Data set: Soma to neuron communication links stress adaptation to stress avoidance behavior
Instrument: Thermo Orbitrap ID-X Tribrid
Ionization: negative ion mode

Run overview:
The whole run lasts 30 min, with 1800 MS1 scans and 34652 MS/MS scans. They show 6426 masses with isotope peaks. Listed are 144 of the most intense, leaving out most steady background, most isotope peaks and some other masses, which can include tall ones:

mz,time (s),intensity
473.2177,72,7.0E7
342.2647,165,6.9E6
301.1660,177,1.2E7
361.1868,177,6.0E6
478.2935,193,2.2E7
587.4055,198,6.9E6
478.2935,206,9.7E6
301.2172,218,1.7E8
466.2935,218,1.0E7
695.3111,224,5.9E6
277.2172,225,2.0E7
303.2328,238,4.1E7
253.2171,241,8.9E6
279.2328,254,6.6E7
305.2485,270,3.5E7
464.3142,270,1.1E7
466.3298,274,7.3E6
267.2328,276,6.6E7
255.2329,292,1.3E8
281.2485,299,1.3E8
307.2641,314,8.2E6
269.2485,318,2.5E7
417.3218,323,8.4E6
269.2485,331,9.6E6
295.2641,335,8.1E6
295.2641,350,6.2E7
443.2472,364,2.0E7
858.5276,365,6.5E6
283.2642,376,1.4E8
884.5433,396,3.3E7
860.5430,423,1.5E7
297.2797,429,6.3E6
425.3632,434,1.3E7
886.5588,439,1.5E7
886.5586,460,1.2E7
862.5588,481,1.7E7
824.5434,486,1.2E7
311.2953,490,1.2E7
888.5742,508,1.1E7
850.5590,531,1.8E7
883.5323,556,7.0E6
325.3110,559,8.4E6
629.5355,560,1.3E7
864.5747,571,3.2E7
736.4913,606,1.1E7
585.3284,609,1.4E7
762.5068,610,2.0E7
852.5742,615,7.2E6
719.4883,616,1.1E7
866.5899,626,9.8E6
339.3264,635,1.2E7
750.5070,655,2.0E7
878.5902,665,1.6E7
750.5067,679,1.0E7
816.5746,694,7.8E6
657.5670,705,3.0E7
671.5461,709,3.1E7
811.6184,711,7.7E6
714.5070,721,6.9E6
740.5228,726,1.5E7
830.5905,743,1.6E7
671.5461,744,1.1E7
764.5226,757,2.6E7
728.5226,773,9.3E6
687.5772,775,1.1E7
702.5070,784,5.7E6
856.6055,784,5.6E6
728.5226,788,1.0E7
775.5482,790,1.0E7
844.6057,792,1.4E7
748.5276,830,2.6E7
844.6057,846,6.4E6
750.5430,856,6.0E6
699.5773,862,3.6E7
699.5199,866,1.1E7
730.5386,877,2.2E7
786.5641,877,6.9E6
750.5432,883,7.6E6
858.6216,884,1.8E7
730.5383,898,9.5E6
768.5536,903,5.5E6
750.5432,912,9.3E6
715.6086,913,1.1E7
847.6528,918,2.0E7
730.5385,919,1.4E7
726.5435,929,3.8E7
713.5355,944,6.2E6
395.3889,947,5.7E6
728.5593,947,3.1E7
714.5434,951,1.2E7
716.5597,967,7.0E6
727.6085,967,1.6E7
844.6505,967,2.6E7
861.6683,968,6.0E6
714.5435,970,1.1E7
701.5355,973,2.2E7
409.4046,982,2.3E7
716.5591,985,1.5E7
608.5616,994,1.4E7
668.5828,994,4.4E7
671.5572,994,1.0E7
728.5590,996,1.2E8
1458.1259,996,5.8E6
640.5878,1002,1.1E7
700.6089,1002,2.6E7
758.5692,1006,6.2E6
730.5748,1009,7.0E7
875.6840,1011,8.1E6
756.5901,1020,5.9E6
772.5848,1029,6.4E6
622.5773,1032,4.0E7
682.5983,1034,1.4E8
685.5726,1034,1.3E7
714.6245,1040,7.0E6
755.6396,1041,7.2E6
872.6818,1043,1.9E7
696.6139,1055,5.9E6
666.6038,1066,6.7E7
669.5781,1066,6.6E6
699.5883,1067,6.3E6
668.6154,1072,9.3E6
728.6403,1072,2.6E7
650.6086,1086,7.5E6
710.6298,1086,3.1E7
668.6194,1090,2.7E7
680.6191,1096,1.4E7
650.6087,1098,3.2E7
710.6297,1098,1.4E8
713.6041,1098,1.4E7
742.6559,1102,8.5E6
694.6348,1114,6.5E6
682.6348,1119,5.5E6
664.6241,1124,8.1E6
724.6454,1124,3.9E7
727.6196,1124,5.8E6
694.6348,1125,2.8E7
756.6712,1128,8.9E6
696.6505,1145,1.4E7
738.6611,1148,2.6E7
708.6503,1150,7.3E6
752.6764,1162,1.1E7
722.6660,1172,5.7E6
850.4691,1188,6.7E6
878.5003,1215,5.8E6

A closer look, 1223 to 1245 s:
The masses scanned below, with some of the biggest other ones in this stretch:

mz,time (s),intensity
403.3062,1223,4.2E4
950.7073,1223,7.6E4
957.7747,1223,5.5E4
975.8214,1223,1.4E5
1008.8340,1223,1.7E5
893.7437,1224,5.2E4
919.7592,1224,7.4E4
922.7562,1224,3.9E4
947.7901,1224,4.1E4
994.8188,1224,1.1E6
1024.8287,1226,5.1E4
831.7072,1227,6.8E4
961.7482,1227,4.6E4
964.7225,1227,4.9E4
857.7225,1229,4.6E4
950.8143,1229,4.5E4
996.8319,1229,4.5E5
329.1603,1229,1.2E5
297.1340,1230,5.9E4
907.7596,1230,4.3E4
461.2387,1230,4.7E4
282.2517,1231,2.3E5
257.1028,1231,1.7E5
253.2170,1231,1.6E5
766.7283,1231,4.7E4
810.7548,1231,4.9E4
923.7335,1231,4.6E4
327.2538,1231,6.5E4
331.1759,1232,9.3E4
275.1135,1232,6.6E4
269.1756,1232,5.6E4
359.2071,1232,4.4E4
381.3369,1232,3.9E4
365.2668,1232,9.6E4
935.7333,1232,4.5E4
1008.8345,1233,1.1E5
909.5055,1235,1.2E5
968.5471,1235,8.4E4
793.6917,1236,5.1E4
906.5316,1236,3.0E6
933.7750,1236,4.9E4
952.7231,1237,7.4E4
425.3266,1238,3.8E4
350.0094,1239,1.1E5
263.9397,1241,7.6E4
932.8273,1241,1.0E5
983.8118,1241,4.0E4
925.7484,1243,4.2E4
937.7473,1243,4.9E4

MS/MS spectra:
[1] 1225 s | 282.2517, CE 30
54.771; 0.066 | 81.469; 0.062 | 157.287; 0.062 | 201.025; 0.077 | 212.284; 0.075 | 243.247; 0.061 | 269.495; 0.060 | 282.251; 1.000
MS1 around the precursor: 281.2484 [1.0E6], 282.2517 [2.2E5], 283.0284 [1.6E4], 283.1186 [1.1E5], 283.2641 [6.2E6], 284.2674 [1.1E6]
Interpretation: Best ion formula, uncertain: C18H33O2-. What was isolated is the M+1 isotope of that ion.

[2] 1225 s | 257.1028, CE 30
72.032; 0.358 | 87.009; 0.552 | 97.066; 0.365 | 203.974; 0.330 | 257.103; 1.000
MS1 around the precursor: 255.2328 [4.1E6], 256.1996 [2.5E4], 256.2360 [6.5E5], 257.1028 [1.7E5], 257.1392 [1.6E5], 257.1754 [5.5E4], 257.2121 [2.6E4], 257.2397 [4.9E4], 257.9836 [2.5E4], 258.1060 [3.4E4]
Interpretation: Best ion formula, uncertain: C12H17O6-. The spectrum may be mixed.

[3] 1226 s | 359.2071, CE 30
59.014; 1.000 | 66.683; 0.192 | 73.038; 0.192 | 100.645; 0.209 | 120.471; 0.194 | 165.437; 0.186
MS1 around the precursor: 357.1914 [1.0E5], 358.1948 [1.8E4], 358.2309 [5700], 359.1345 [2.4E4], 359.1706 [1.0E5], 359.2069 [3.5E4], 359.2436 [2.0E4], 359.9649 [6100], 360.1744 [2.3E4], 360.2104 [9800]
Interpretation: Best ion formula, uncertain: C18H31O7-. A better scan would help confirm this. The spectrum may be mixed.

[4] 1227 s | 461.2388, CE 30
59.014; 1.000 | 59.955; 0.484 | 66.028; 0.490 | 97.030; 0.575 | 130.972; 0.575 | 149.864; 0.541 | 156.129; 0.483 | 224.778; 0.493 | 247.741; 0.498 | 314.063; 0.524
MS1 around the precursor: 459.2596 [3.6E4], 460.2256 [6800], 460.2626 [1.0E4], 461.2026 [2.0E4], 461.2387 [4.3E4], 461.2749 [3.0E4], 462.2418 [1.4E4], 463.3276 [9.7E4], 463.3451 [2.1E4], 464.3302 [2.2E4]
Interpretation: Composition C22H37O10-; not identified further. A better scan would help confirm this. Some main peaks are unassigned, so the spectrum may be mixed. The spectrum may be mixed.

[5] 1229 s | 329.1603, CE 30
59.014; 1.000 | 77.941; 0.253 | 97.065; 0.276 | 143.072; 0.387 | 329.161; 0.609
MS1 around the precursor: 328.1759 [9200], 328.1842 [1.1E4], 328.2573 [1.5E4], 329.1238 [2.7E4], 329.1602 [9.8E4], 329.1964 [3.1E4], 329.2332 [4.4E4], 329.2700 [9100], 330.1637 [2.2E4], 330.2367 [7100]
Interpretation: Fragment formulas: 143.072 C7H11O3-, 97.065 C6H9O-, 59.014 C2H3O2-. Composition C16H25O7-; not identified further.

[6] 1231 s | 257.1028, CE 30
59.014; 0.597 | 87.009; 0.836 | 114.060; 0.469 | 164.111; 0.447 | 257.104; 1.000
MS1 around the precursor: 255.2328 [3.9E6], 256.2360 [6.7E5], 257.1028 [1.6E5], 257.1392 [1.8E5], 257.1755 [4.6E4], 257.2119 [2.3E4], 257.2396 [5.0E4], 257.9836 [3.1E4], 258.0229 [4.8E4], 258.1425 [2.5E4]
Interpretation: Composition C12H17O6-; not identified further.

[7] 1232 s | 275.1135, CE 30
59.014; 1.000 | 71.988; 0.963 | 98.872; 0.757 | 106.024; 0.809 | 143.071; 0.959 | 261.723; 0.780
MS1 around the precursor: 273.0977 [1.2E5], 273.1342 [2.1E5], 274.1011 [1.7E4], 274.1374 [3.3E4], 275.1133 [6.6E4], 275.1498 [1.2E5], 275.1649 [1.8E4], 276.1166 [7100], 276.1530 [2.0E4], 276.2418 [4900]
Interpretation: Best ion formula, uncertain: C12H19O7-. The spectrum may be mixed.

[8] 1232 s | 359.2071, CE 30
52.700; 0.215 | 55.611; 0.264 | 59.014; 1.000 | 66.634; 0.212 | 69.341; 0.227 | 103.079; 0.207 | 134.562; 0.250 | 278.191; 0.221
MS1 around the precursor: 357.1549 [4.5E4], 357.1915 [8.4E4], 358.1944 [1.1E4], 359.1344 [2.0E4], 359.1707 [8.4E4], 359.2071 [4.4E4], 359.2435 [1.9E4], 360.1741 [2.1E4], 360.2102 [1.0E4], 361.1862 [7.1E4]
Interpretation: Best ion formula, uncertain: C18H31O7-. Some main peaks are unassigned, so the spectrum may be mixed. The spectrum may be mixed.

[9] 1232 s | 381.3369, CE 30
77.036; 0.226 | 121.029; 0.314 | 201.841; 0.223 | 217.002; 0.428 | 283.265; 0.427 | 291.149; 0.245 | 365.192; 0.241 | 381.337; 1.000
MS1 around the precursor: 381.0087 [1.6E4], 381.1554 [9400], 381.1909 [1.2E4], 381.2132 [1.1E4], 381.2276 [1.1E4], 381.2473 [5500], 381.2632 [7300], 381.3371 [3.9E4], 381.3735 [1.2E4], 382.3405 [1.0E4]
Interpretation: Best ion formula, uncertain: C24H45O3-. The spectrum may be mixed.

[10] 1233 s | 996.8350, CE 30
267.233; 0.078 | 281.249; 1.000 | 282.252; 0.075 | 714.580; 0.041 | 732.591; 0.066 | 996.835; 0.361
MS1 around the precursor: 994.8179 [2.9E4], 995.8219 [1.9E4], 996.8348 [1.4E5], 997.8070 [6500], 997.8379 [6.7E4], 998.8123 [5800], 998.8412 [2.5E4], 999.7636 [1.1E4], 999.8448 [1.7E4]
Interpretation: Likely formula C59H116NO8P ([M-H]-, ion C59H115NO8P-). Likely class: Glycerophospholipids.
Chance of each structure for C59H116NO8P [M-H]-:
  CCCCCCCCC=CCCCCCCCC(=O)OC(COCCCCCCCCCCCCCCCCCC)COP(=O)(O)OCCNC(=O)CCCCCCCCCCCCCCCCC, p=0.24
  CCCCCCCCC=CCCCCCCCC(=O)OC(COCCCCCCCCCCCCCCCCCCCC)COP(=O)(O)OCCNC(=O)CCCCCCCCCCCCCCC, p=0.13
  other, p=0.63

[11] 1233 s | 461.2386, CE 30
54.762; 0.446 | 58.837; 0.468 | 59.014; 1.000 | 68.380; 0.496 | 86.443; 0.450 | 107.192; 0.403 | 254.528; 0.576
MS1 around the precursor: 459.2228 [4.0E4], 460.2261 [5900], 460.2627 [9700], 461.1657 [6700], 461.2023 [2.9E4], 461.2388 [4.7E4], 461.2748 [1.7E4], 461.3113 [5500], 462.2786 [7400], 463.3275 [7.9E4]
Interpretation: Best ion formula, uncertain: C22H37O10-. A better scan would help confirm this. Some main peaks are unassigned, so the spectrum may be mixed. The spectrum may be mixed.

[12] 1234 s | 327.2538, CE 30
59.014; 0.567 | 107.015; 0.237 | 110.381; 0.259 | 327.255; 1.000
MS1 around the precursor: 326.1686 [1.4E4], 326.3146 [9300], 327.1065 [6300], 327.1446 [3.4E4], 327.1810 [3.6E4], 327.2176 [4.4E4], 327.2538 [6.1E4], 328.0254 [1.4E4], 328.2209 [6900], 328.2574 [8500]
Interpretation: Composition C19H35O4-; not identified further. A better scan would help confirm this. The spectrum may be mixed.

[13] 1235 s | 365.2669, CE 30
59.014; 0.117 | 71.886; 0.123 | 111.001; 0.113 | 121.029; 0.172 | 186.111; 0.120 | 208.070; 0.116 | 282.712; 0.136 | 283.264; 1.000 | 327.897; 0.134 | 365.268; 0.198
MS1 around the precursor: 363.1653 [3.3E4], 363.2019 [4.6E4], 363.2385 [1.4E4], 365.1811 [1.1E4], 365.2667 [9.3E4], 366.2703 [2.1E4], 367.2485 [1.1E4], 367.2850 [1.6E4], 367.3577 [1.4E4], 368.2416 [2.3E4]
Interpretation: Best ion formula, uncertain: C20H38NaO4-. Another ion of the same compound would help confirm this.

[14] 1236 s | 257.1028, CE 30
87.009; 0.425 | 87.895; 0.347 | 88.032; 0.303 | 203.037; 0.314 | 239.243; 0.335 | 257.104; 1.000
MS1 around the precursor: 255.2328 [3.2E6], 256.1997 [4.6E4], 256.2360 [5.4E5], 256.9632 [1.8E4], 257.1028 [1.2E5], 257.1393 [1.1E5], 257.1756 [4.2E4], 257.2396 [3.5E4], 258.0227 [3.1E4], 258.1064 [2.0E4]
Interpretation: Composition C12H17O6-; not identified further. A better scan would help confirm this. The spectrum may be mixed.

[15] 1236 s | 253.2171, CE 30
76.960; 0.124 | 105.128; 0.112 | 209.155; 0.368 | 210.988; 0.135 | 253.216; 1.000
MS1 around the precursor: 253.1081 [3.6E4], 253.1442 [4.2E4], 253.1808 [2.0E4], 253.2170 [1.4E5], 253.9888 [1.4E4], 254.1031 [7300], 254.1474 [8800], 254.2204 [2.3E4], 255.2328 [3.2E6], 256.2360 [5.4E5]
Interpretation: Likely formula C16H30O2 ([M-H]-, ion C16H29O2-).

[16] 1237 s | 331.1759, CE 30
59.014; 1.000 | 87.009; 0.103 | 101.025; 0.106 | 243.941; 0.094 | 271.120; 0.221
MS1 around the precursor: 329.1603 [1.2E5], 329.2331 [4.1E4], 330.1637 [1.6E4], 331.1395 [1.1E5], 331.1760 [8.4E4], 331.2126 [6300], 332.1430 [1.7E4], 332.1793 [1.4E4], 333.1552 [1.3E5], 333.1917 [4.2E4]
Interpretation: Composition C16H27O7-; not identified further.

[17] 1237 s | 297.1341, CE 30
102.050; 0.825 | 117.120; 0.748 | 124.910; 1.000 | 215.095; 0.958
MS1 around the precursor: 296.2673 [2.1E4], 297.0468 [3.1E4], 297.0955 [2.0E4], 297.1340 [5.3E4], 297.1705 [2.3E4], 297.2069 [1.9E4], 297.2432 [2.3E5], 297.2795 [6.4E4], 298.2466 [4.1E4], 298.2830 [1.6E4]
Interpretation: Best ion formula, uncertain: C15H21O6-. A better scan would help confirm this. The spectrum may be mixed.

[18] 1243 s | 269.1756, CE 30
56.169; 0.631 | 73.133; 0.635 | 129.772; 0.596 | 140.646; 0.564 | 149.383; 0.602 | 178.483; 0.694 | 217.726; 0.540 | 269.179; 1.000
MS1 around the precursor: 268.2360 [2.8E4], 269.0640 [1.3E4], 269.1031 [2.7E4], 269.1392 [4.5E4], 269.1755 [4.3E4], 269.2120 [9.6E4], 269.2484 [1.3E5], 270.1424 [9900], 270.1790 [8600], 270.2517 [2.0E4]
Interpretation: Best ion formula, uncertain: C15H25O4-. A better scan would help confirm this. The spectrum may be mixed.

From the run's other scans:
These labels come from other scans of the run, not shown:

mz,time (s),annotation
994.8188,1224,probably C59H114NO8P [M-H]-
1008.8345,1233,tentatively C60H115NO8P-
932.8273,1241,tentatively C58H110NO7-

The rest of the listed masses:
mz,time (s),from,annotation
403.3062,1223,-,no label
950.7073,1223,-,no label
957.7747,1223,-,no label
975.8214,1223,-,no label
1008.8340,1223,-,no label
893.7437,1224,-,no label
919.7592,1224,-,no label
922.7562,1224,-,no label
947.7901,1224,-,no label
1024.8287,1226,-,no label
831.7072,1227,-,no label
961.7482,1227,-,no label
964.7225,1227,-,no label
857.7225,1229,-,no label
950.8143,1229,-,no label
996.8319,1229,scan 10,probably C59H116NO8P [M-H]-
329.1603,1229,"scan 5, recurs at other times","C16H25O7- (perhaps background, or a peak's tail)"
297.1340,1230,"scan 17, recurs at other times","tentatively C15H21O6- (the spectrum may be mixed) (perhaps background, or a peak's tail)"
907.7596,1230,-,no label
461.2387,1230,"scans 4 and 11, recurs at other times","probably C22H37O10- (the spectrum may be mixed) (perhaps background, or a peak's tail)"
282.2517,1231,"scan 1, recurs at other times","perhaps an isotope peak of C18H33O2- (perhaps background, or a peak's tail)"
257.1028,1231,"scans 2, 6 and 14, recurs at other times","tentatively C12H17O6- (the spectrum may be mixed) (perhaps background, or a peak's tail)"
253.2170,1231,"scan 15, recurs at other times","probably C16H30O2 [M-H]- (perhaps background, or a peak's tail)"
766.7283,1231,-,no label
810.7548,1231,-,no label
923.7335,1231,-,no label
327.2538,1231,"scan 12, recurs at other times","probably C19H35O4- (the spectrum may be mixed) (perhaps background, or a peak's tail)"
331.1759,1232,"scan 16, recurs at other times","C16H27O7- (perhaps background, or a peak's tail)"
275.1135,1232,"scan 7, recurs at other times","tentatively C12H19O7- (the spectrum may be mixed) (perhaps background, or a peak's tail)"
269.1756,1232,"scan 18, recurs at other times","tentatively C15H25O4- (the spectrum may be mixed) (perhaps background, or a peak's tail)"
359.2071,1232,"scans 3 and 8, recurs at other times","tentatively C18H31O7- (the spectrum may be mixed) (perhaps background, or a peak's tail)"
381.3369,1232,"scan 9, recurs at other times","tentatively C24H45O3- (the spectrum may be mixed) (perhaps background, or a peak's tail)"
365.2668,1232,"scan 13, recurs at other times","tentatively C20H38NaO4- (perhaps background, or a peak's tail)"
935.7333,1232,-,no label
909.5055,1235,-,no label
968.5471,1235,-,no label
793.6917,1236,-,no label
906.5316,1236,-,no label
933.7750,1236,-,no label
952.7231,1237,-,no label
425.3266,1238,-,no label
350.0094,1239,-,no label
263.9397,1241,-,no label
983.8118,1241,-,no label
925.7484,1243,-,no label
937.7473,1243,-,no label